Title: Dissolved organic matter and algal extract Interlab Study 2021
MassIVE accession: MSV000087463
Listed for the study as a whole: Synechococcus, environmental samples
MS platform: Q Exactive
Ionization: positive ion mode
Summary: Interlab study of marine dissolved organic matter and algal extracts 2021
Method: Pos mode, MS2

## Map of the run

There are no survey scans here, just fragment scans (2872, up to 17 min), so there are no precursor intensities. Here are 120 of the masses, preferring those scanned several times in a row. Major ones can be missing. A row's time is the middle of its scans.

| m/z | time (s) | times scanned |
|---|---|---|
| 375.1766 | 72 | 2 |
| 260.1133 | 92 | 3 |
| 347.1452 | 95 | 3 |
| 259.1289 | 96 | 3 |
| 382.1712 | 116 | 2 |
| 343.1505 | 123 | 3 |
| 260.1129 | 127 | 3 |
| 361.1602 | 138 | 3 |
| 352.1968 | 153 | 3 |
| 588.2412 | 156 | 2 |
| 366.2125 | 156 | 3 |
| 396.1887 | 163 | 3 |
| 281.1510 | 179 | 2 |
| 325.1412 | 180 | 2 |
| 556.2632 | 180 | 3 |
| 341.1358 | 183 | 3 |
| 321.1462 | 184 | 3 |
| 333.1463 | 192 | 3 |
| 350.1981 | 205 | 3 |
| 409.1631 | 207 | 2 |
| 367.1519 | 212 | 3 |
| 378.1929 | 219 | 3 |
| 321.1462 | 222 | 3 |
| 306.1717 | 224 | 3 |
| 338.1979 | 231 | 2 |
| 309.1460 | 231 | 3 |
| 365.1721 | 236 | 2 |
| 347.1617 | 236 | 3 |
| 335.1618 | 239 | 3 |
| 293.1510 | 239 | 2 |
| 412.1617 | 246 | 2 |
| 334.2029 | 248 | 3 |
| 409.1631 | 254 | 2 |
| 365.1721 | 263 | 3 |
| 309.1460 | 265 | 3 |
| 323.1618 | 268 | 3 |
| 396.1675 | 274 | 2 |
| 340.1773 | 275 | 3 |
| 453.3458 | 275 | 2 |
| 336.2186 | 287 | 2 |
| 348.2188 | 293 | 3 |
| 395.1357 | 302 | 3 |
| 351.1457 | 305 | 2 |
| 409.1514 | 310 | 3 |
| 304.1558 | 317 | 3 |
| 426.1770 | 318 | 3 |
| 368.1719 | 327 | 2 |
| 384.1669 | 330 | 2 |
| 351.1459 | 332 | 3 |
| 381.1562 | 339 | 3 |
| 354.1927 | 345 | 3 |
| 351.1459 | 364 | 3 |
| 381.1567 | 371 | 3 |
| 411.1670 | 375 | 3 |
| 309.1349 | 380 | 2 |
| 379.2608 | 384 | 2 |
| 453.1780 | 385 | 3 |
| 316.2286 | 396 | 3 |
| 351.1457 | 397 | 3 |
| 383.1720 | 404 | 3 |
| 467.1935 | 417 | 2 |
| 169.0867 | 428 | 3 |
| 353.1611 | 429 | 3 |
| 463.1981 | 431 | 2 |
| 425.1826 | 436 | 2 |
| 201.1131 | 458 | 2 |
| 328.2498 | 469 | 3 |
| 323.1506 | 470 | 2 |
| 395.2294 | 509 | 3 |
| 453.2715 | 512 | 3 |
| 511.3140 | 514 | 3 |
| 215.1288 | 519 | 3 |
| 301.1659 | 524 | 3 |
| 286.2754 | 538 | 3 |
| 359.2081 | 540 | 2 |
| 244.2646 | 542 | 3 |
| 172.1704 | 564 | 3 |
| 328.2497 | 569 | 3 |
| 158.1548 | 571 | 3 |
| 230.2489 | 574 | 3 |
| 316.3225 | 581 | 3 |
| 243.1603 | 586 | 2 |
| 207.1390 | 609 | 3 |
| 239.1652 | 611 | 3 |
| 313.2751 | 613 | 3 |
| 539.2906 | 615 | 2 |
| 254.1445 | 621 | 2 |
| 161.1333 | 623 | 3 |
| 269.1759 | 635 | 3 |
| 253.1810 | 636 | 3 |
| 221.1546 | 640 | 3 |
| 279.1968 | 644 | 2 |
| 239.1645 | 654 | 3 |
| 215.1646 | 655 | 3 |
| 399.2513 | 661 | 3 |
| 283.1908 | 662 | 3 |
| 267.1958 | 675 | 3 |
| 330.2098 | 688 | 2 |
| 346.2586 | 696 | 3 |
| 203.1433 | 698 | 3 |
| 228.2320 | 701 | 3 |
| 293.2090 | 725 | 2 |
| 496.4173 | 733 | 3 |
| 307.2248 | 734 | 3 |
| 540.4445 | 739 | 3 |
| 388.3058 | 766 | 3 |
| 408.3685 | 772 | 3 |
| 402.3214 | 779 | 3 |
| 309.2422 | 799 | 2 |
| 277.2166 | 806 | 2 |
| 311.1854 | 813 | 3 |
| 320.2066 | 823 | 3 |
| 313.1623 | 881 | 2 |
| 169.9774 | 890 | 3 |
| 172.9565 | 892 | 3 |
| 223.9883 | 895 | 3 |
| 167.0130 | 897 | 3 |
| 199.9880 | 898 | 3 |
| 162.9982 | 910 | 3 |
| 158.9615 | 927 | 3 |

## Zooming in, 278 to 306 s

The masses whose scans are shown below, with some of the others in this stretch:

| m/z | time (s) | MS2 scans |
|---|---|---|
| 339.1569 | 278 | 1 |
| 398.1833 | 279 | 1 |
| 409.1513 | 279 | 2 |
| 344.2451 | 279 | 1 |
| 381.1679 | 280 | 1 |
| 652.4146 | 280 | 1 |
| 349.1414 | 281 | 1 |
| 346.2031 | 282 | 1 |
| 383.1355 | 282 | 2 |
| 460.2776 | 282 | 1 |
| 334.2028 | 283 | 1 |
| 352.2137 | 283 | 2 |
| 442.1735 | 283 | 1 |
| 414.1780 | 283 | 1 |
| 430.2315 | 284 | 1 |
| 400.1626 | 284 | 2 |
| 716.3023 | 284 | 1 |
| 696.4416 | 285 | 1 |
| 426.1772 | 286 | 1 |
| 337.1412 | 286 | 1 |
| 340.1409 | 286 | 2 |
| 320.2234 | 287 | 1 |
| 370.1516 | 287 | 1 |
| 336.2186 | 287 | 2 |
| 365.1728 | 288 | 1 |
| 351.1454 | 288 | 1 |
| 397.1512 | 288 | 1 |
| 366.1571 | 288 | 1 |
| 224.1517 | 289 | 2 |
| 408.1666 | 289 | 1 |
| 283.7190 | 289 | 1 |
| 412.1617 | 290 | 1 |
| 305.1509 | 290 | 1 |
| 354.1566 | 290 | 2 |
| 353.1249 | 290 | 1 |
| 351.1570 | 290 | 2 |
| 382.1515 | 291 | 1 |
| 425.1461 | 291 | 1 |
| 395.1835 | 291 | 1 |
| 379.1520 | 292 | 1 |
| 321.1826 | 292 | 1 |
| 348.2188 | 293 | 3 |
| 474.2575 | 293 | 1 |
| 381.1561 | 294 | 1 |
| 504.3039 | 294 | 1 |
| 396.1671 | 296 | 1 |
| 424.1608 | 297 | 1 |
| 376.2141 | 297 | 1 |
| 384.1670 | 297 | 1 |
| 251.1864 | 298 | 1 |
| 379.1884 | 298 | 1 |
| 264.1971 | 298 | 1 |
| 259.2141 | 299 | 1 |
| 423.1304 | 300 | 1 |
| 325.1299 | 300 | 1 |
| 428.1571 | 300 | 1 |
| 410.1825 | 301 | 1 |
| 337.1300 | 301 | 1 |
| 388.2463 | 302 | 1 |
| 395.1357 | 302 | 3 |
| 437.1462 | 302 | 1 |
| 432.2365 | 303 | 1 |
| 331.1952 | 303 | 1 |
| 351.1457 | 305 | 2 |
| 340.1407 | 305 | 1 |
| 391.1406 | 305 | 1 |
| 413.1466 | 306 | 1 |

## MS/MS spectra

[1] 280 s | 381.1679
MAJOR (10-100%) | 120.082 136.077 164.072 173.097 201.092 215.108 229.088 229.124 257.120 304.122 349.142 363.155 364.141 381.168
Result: Best ion formula, uncertain: C18H25N2O7+. This ion alone may not settle the call. Estimated probability 0.87.
Annotated peaks:
- 381.168 C18H25N2O7+ precursor
- 364.141 C18H22NO7+
- 349.142 C17H21N2O6+
- 304.122 C16H18NO5+
- 257.120 C16H17O3+
- 229.124 C15H17O2+
- 229.088 C14H13O3+
- 215.108 C14H15O2+
- 201.092 C13H13O2+
- 173.097 C12H13O+
- 164.072 C9H10NO2+
- 136.077 C8H10NO+
- 120.082 C8H10N+

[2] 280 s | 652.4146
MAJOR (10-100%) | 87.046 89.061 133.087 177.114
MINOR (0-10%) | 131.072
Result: Likely HO-PEG14-OH, OCCOCCOCCOCCOCCOCCOCCOCCOCCOCCOCCOCCOCCOCCO (C28H58O15, [M+NH4]+). Estimated probability 0.84. Likely class: Organooxygen compounds.
Annotated peaks:
- 177.114 C8H17O4+ (piece *CCOCCOCCOCCO)
- 131.072 C6H11O3+
- 89.061 C4H9O2+ (piece *CCOCCO)
- 87.046 C4H7O2+
Structure candidates for C28H58O15 [M+NH4]+, most likely first:
- 0.84 HO-PEG14-OH, OCCOCCOCCOCCOCCOCCOCCOCCOCCOCCOCCOCCOCCOCCO
- 0.16 not listed

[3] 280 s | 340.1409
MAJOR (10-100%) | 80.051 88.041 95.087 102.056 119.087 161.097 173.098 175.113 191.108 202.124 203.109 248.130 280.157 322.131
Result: Composition C16H22NO7+; not identified further. Estimated probability 0.99.
Annotated peaks:
- 322.131 C16H20NO6+
- 248.130 C14H18NO3+
- 203.109 C13H15O2+
- 202.124 C13H16NO+
- 191.108 C12H15O2+
- 175.113 C12H15O+
- 173.098 C12H13O+
- 161.097 C11H13O+
- 119.087 C9H11+
- 102.056 C4H8NO2+
- 95.087 C7H11+
- 88.041 C3H6NO2+
- 80.051 C5H6N+

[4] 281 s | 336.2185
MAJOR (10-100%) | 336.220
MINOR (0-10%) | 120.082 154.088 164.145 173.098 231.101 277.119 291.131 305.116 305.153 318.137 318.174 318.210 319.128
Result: Composition C19H30NO4+; not identified further. Estimated probability 0.91.
Annotated peaks:
- 336.220 C19H30NO4+ precursor
- 318.210 C19H28NO3+
- 173.098 C12H13O+
- 164.145 C11H18N+
- 154.088 C8H12NO2+
- 120.082 C8H10N+

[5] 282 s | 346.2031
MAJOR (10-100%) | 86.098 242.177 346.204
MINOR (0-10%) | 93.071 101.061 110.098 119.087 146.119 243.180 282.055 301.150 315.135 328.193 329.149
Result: Composition C20H28NO4+; not identified further. Estimated probability 0.98.
Annotated peaks:
- 346.204 C20H28NO4+ precursor
- 328.193 C20H26NO3+
- 242.177 C13H24NO3+
- 146.119 C7H16NO2+
- 119.087 C9H11+
- 110.098 C7H12N+
- 101.061 C5H9O2+
- 93.071 C7H9+
- 86.098 C5H12N+

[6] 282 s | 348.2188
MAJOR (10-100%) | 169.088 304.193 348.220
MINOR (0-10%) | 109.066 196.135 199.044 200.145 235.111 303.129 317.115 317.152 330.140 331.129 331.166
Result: Composition C20H30NO4+; not identified further. Estimated probability 0.96.
Annotated peaks:
- 348.220 C20H30NO4+ precursor
- 304.193 C18H26NO3+
- 200.145 C14H18N+
- 196.135 C11H18NO2+
- 169.088 C9H13O3+
- 109.066 C7H9O+

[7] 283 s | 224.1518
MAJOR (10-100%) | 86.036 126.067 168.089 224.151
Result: Ion C10H18N5O+, likely [M+H]+ of C10H17N5O; structure open. Estimated probability 1.00. Likely class: Triazines.
Annotated peaks:
- 224.151 C10H18N5O+ precursor
- 168.089 C6H10N5O+
- 126.067 C5H8N3O+
Structure candidates for C10H17N5O [M+H]+, most likely first:
- 0.49 CC(C)(C)Nc1nc(NC2CC2)nc(=O)[nH]1
- 0.04 C=CCOc1nc(N)nc(NC(C)(C)C)n1 (in silico)
- 0.47 not listed

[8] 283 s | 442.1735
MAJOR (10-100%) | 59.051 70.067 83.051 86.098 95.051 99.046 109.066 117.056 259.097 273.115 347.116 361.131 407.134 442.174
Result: Best ion formula, uncertain: C20H28NO10+. This scan alone may not settle the call. Estimated probability 0.78.
Annotated peaks:
- 442.174 C20H28NO10+ precursor
- 361.131 C19H21O7+
- 347.116 C18H19O7+
- 273.115 C16H17O4+
- 117.056 C5H9O3+
- 109.066 C7H9O+
- 99.046 C5H7O2+
- 95.051 C6H7O+
- 83.051 C5H7O+
- 59.051 C3H7O+

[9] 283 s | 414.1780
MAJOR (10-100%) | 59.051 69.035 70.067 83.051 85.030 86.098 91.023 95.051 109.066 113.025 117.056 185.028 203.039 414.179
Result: Composition C19H28NO9+; not identified further. Estimated probability 0.99.
Annotated peaks:
- 414.179 C19H28NO9+ precursor
- 117.056 C5H9O3+
- 113.025 C5H5O3+
- 109.066 C7H9O+
- 95.051 C6H7O+
- 85.030 C4H5O2+
- 83.051 C5H7O+
- 69.035 C4H5O+
- 59.051 C3H7O+

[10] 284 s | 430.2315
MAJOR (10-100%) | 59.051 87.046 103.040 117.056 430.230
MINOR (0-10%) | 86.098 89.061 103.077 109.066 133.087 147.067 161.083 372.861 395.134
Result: Tentatively COC(=O)COCCOCCOCCOCCOCCOCCOCC(=O)O (C17H32O11, [M+NH4]+). Estimated probability 0.52.
Annotated peaks:
- 430.230 C17H36NO11+ precursor
- 161.083 C7H13O4+
- 147.067 C6H11O4+
- 117.056 C5H9O3+
- 109.066 C7H9O+
- 103.077 C5H11O2+
- 103.040 C4H7O3+
- 89.061 C4H9O2+
- 87.046 C4H7O2+
- 59.051 C3H7O+
Structure candidates for C17H32O11 [M+NH4]+, most likely first:
- 0.52 COC(=O)COCCOCCOCCOCCOCCOCCOCC(=O)O
- 0.48 not listed

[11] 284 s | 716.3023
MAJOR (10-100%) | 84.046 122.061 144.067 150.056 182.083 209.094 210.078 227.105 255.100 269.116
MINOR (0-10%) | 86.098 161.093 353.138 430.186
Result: Best ion formula, uncertain: C30H46N5O15+. Estimated probability 0.54.
Annotated peaks:
- 430.186 C18H28N3O9+
- 353.138 C16H21N2O7+
- 269.116 C12H17N2O5+
- 255.100 C11H15N2O5+
- 227.105 C10H15N2O4+
- 210.078 C10H12NO4+
- 209.094 C10H13N2O3+
- 182.083 C9H12NO3+
- 161.093 C6H13N2O3+
- 150.056 C8H8NO2+
- 144.067 C6H10NO3+
- 122.061 C7H8NO+
- 86.098 C5H12N+
- 84.046 C4H6NO+

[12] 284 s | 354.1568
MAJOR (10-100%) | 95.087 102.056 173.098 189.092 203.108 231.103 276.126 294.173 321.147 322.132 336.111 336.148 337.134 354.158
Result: Composition C17H24NO7+; not identified further. Estimated probability 1.00.
Annotated peaks:
- 354.158 C17H24NO7+ precursor
- 336.148 C17H22NO6+
- 322.132 C16H20NO6+
- 276.126 C15H18NO4+
- 231.103 C14H15O3+
- 203.108 C13H15O2+
- 189.092 C12H13O2+
- 173.098 C12H13O+
- 95.087 C7H11+

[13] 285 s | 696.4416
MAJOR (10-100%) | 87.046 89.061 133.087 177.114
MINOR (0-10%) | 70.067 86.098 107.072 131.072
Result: Likely HO-PEG15-OH, OCCOCCOCCOCCOCCOCCOCCOCCOCCOCCOCCOCCOCCOCCOCCO (C30H62O16, [M+NH4]+). Estimated probability 0.87. Likely class: Organooxygen compounds.
Annotated peaks:
- 177.114 C8H17O4+ (piece *CCOCCOCCOCCO)
- 131.072 C6H11O3+
- 107.072 C4H11O3+ (piece *OCCOCCO)
- 89.061 C4H9O2+ (piece *CCOCCO)
- 87.046 C4H7O2+
Structure candidates for C30H62O16 [M+NH4]+, most likely first:
- 0.87 HO-PEG15-OH, OCCOCCOCCOCCOCCOCCOCCOCCOCCOCCOCCOCCOCCOCCOCCO
- 0.13 not listed

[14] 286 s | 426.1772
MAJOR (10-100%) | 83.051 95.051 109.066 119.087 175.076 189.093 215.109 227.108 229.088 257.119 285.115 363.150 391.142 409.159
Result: Composition C20H28NO9+; not identified further. Estimated probability 1.00.
Annotated peaks:
- 391.142 C20H23O8+
- 285.115 C17H17O4+
- 257.119 C16H17O3+
- 229.088 C14H13O3+
- 227.108 C15H15O2+
- 215.109 C14H15O2+
- 189.093 C12H13O2+
- 175.076 C11H11O2+
- 119.087 C9H11+
- 109.066 C7H9O+
- 95.051 C6H7O+
- 83.051 C5H7O+

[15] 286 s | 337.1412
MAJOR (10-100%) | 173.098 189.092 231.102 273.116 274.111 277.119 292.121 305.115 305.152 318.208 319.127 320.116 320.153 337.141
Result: Best ion formula, uncertain: C16H21N2O6+. This spectrum alone may not be enough to confirm it. Estimated probability 0.64.
Annotated peaks:
- 337.141 C16H21N2O6+ precursor
- 320.116 C16H18NO6+
- 305.115 C15H17N2O5+
- 292.121 C15H18NO5+
- 274.111 C15H16NO4+
- 189.092 C12H13O2+
- 173.098 C12H13O+

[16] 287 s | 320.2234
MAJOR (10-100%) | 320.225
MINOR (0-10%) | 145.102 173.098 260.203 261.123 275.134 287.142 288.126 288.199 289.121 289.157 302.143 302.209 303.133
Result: Best ion formula, uncertain: C19H30NO3+. Estimated probability 0.75.
Annotated peaks:
- 320.225 C19H30NO3+ precursor
- 288.199 C18H26NO2+
- 260.203 C17H26NO+
- 173.098 C12H13O+

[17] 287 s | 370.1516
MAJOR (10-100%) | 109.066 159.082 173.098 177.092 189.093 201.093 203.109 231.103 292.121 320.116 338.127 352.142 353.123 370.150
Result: Best ion formula, uncertain: C17H24NO8+. Estimated probability 0.56.
Annotated peaks:
- 370.150 C17H24NO8+ precursor
- 352.142 C17H22NO7+
- 338.127 C16H20NO7+
- 320.116 C16H18NO6+
- 292.121 C15H18NO5+
- 231.103 C14H15O3+
- 203.109 C13H15O2+
- 201.093 C13H13O2+
- 189.093 C12H13O2+
- 177.092 C11H13O2+
- 173.098 C12H13O+
- 159.082 C11H11O+
- 109.066 C7H9O+

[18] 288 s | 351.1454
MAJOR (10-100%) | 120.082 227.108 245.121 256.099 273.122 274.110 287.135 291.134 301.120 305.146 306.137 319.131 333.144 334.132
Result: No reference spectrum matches. Formula: undetermined. Small ions: 120.082 C8H10N+.

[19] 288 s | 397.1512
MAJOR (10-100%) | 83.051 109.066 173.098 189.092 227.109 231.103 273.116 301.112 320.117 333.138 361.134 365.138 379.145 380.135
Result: Ion C19H25O9+, likely [M+H]+ of C19H24O9; structure open. This scan alone may not settle the call. Estimated probability 0.86.
Annotated peaks:
- 231.103 C14H15O3+
- 227.109 C15H15O2+
- 189.092 C12H13O2+
- 173.098 C12H13O+
- 109.066 C7H9O+
- 83.051 C5H7O+

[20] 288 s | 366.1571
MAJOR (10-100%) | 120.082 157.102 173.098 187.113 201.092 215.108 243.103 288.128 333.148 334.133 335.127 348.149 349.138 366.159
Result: Best ion formula, uncertain: C18H24NO7+. Estimated probability 0.84.
Annotated peaks:
- 366.159 C18H24NO7+ precursor
- 348.149 C18H22NO6+
- 215.108 C14H15O2+
- 201.092 C13H13O2+
- 187.113 C13H15O+
- 173.098 C12H13O+
- 157.102 C12H13+
- 120.082 C8H10N+

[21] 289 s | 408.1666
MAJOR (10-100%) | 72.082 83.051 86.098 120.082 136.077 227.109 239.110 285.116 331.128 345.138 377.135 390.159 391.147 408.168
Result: Best ion formula, uncertain: C20H26NO8+. Estimated probability 0.81.
Annotated peaks:
- 408.168 C20H26NO8+ precursor
- 390.159 C20H24NO7+
- 285.116 C17H17O4+
- 239.110 C16H15O2+
- 227.109 C15H15O2+
- 83.051 C5H7O+

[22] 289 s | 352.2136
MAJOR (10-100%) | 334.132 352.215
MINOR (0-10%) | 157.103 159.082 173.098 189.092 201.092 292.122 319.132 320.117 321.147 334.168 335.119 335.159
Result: Best ion formula, uncertain: C19H30NO5+.

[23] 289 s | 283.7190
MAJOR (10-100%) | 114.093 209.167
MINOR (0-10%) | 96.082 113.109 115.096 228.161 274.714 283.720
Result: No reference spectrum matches. Formula: undetermined.

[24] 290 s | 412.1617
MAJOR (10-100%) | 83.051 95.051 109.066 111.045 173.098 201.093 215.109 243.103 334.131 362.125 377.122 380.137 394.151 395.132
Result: Best ion formula, uncertain: C19H26NO9+. Estimated probability 0.88.
Annotated peaks:
- 380.137 C18H22NO8+
- 362.125 C18H20NO7+
- 334.131 C17H20NO6+
- 243.103 C15H15O3+
- 215.109 C14H15O2+
- 201.093 C13H13O2+
- 173.098 C12H13O+
- 111.045 C6H7O2+
- 109.066 C7H9O+
- 95.051 C6H7O+
- 83.051 C5H7O+

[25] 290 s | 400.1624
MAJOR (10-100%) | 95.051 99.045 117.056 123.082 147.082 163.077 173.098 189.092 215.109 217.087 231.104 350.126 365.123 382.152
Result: Best ion formula, uncertain: C18H26NO9+. Estimated probability 0.70.
Annotated peaks:
- 350.126 C17H20NO7+
- 231.104 C14H15O3+
- 217.087 C13H13O3+
- 215.109 C14H15O2+
- 189.092 C12H13O2+
- 173.098 C12H13O+
- 163.077 C10H11O2+
- 147.082 C10H11O+
- 117.056 C5H9O3+
- 99.045 C5H7O2+
- 95.051 C6H7O+

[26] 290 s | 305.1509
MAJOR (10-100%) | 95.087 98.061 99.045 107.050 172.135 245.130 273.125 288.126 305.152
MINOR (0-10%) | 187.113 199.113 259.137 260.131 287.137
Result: Composition C16H21N2O4+; not identified further. Estimated probability 0.98.
Annotated peaks:
- 305.152 C16H21N2O4+ precursor
- 288.126 C16H18NO4+
- 273.125 C15H17N2O3+
- 260.131 C15H18NO3+
- 245.130 C14H17N2O2+
- 199.113 C14H15O+
- 187.113 C13H15O+
- 107.050 C7H7O+
- 99.045 C5H7O2+
- 98.061 C5H8NO+
- 95.087 C7H11+

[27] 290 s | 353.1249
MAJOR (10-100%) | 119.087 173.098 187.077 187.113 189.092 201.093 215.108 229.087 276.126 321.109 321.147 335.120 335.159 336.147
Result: Ion C17H21O8+, likely [M+H]+ of C17H20O8; structure open.

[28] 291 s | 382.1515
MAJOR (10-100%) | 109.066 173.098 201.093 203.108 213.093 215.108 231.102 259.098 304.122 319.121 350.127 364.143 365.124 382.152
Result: Composition C18H24NO8+; not identified further. Estimated probability 1.00.
Annotated peaks:
- 382.152 C18H24NO8+ precursor
- 364.143 C18H22NO7+
- 350.127 C17H20NO7+
- 319.121 C17H19O6+
- 215.108 C14H15O2+
- 213.093 C14H13O2+
- 203.108 C13H15O2+
- 201.093 C13H13O2+
- 173.098 C12H13O+
- 109.066 C7H9O+

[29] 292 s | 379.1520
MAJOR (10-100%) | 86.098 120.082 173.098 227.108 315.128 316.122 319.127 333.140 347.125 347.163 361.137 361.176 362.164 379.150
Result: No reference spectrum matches. Formula: undetermined. Small ions: 120.082 C8H10N+.

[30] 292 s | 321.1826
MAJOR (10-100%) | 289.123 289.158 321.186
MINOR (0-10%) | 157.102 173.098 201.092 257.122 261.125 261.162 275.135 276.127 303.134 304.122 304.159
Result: Formula C17H24N2O4 ([M+H]+), rings plus double bonds: 7. No structure assigned.
Annotated peaks:
- 321.186 C17H25N2O4+ precursor
- 289.158 C16H21N2O3+
- 261.162 C15H21N2O2+
- 261.125 C14H17N2O3+
- 201.092 C13H13O2+
- 173.098 C12H13O+
- 157.102 C12H13+

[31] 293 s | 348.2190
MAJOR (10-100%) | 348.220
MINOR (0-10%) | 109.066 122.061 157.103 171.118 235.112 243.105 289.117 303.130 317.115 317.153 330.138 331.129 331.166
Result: Composition C20H30NO4+; not identified further. Estimated probability 0.98.
Annotated peaks:
- 348.220 C20H30NO4+ precursor
- 171.118 C13H15+
- 157.103 C12H13+
- 109.066 C7H9O+

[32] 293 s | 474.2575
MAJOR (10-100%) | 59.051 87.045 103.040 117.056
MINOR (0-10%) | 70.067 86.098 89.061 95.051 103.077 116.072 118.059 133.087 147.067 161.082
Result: Ion C19H40NO12+, likely [M+NH4]+ of C19H36O12; structure open. This scan alone may not settle the call. Estimated probability 0.71.
Annotated peaks:
- 161.082 C7H13O4+
- 147.067 C6H11O4+
- 117.056 C5H9O3+
- 103.077 C5H11O2+
- 103.040 C4H7O3+
- 95.051 C6H7O+
- 89.061 C4H9O2+
- 87.045 C4H7O2+
- 59.051 C3H7O+
Structure candidates for C19H36O12 [M+NH4]+, most likely first:
- 0.51 COC(=O)COCCOCCOCCOCCOCCOCCOCCOCC(=O)O
- 0.49 not listed

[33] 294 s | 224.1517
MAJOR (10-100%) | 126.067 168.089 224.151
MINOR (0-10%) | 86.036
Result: Ion C10H18N5O+, likely [M+H]+ of C10H17N5O; structure open. Estimated probability 0.99. Likely class: Triazines.
Annotated peaks:
- 224.151 C10H18N5O+ precursor
- 168.089 C6H10N5O+
- 126.067 C5H8N3O+
Structure candidates for C10H17N5O [M+H]+, most likely first:
- 0.49 CC(C)(C)Nc1nc(NC2CC2)nc(=O)[nH]1
- 0.04 C=CCOc1nc(N)nc(NC(C)(C)C)n1 (in silico)
- 0.47 not listed

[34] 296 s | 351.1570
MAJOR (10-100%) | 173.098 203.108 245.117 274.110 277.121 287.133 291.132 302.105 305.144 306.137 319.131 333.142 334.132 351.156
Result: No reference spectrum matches. Formula: undetermined. Losses from the precursor: NH3 to 334.132, CH4O to 319.131, CH3NO to 306.137.

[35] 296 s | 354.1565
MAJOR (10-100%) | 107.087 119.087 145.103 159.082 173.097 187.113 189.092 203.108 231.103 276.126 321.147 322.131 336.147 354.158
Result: Composition C17H24NO7+; not identified further. Estimated probability 1.00.
Annotated peaks:
- 354.158 C17H24NO7+ precursor
- 336.147 C17H22NO6+
- 322.131 C16H20NO6+
- 276.126 C15H18NO4+
- 231.103 C14H15O3+
- 203.108 C13H15O2+
- 189.092 C12H13O2+
- 187.113 C13H15O+
- 173.097 C12H13O+
- 159.082 C11H11O+
- 119.087 C9H11+
- 107.087 C8H11+

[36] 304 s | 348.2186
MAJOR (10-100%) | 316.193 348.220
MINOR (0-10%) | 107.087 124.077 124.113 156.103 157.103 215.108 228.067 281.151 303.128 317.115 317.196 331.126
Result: Ion C20H30NO4+, likely [M+H]+ of C20H29NO4; structure open. Estimated probability 0.85.
Annotated peaks:
- 348.220 C20H30NO4+ precursor
- 316.193 C19H26NO3+
- 215.108 C14H15O2+
- 157.103 C12H13+
- 156.103 C8H14NO2+
- 124.113 C8H14N+
- 124.077 C7H10NO+
- 107.087 C8H11+

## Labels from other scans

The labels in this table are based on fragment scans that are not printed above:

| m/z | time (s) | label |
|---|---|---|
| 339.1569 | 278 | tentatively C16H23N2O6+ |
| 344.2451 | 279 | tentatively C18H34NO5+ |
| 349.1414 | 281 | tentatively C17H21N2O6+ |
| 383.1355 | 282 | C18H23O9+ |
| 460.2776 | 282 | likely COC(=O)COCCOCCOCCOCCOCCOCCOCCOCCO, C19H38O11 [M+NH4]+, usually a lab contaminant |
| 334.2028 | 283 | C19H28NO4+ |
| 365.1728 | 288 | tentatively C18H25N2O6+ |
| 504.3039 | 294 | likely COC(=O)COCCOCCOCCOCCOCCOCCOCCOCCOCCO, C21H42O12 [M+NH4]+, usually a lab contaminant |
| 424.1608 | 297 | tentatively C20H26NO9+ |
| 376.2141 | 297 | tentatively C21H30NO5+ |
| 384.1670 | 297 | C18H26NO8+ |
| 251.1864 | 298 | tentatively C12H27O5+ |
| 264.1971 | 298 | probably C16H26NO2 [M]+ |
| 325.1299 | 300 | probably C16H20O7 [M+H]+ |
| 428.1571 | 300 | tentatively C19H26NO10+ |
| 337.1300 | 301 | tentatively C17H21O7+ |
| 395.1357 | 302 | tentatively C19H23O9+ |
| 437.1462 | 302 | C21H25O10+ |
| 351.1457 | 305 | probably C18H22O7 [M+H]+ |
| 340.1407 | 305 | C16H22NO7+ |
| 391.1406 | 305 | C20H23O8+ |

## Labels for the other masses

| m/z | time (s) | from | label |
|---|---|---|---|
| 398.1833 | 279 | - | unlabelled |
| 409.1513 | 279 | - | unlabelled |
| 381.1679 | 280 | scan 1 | tentatively C18H25N2O7+ |
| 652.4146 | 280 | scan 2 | likely HO-PEG14-OH, C28H58O15 [M+NH4]+, usually a lab contaminant |
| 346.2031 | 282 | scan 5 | C20H28NO4+ |
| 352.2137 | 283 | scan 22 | tentatively C19H30NO5+ |
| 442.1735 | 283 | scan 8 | tentatively C20H28NO10+ |
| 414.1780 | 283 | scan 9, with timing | probably [M+NH4]+ of the molecule that gives 397.1512 (C19H24O9) |
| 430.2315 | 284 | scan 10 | tentatively COC(=O)COCCOCCOCCOCCOCCOCCOCC(=O)O, C17H32O11 [M+NH4]+, usually a lab contaminant |
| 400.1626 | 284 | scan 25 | tentatively C18H26NO9+ |
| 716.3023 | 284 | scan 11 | tentatively C30H46N5O15+ |
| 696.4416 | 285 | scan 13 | likely HO-PEG15-OH, C30H62O16 [M+NH4]+, usually a lab contaminant |
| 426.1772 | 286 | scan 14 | C20H28NO9+ |
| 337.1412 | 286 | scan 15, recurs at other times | tentatively C16H21N2O6+ (perhaps background, or a peak's tail) |
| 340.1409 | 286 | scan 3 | C16H22NO7+ |
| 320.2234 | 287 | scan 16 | tentatively C19H30NO3+ |
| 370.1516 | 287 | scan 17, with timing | probably [M+NH4]+ of the molecule that gives 353.1249 (C17H20O8) |
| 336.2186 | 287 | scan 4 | C19H30NO4+ |
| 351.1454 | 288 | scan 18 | unlabelled |
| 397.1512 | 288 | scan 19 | probably C19H24O9 [M+H]+ |
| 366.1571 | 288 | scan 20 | tentatively C18H24NO7+ |
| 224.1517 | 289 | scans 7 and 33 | probably C10H17N5O [M+H]+ |
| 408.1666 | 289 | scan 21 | tentatively C20H26NO8+ |
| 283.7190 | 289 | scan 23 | unlabelled |
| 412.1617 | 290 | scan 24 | tentatively C19H26NO9+ |
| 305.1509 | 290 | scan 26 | C16H21N2O4+ |
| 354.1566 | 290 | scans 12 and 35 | C17H24NO7+ |
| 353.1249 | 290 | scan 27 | probably C17H20O8 [M+H]+ |
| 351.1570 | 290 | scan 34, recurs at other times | unlabelled (perhaps background, or a peak's tail) |
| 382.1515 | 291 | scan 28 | C18H24NO8+ |
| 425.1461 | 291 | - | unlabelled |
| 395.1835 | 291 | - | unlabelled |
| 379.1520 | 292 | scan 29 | unlabelled |
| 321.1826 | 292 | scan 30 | probably C17H24N2O4 [M+H]+ |
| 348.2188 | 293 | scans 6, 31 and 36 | probably C20H29NO4 [M+H]+ |
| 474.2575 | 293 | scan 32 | probably C19H36O12 [M+NH4]+ |
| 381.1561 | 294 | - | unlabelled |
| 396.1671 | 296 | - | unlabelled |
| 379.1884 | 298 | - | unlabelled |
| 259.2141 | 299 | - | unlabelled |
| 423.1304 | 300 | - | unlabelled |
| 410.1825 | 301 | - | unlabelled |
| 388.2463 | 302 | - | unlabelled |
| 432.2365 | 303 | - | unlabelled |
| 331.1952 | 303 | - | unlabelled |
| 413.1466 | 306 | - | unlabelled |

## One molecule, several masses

- At 288 s, 2 masses probably come from one molecule, C19H24O9: 397.1512 [M+H]+ and 414.1780 [M+NH4]+.
- At 290 s, 2 masses probably come from one molecule, C17H20O8: 353.1249 [M+H]+ and 370.1516 [M+NH4]+.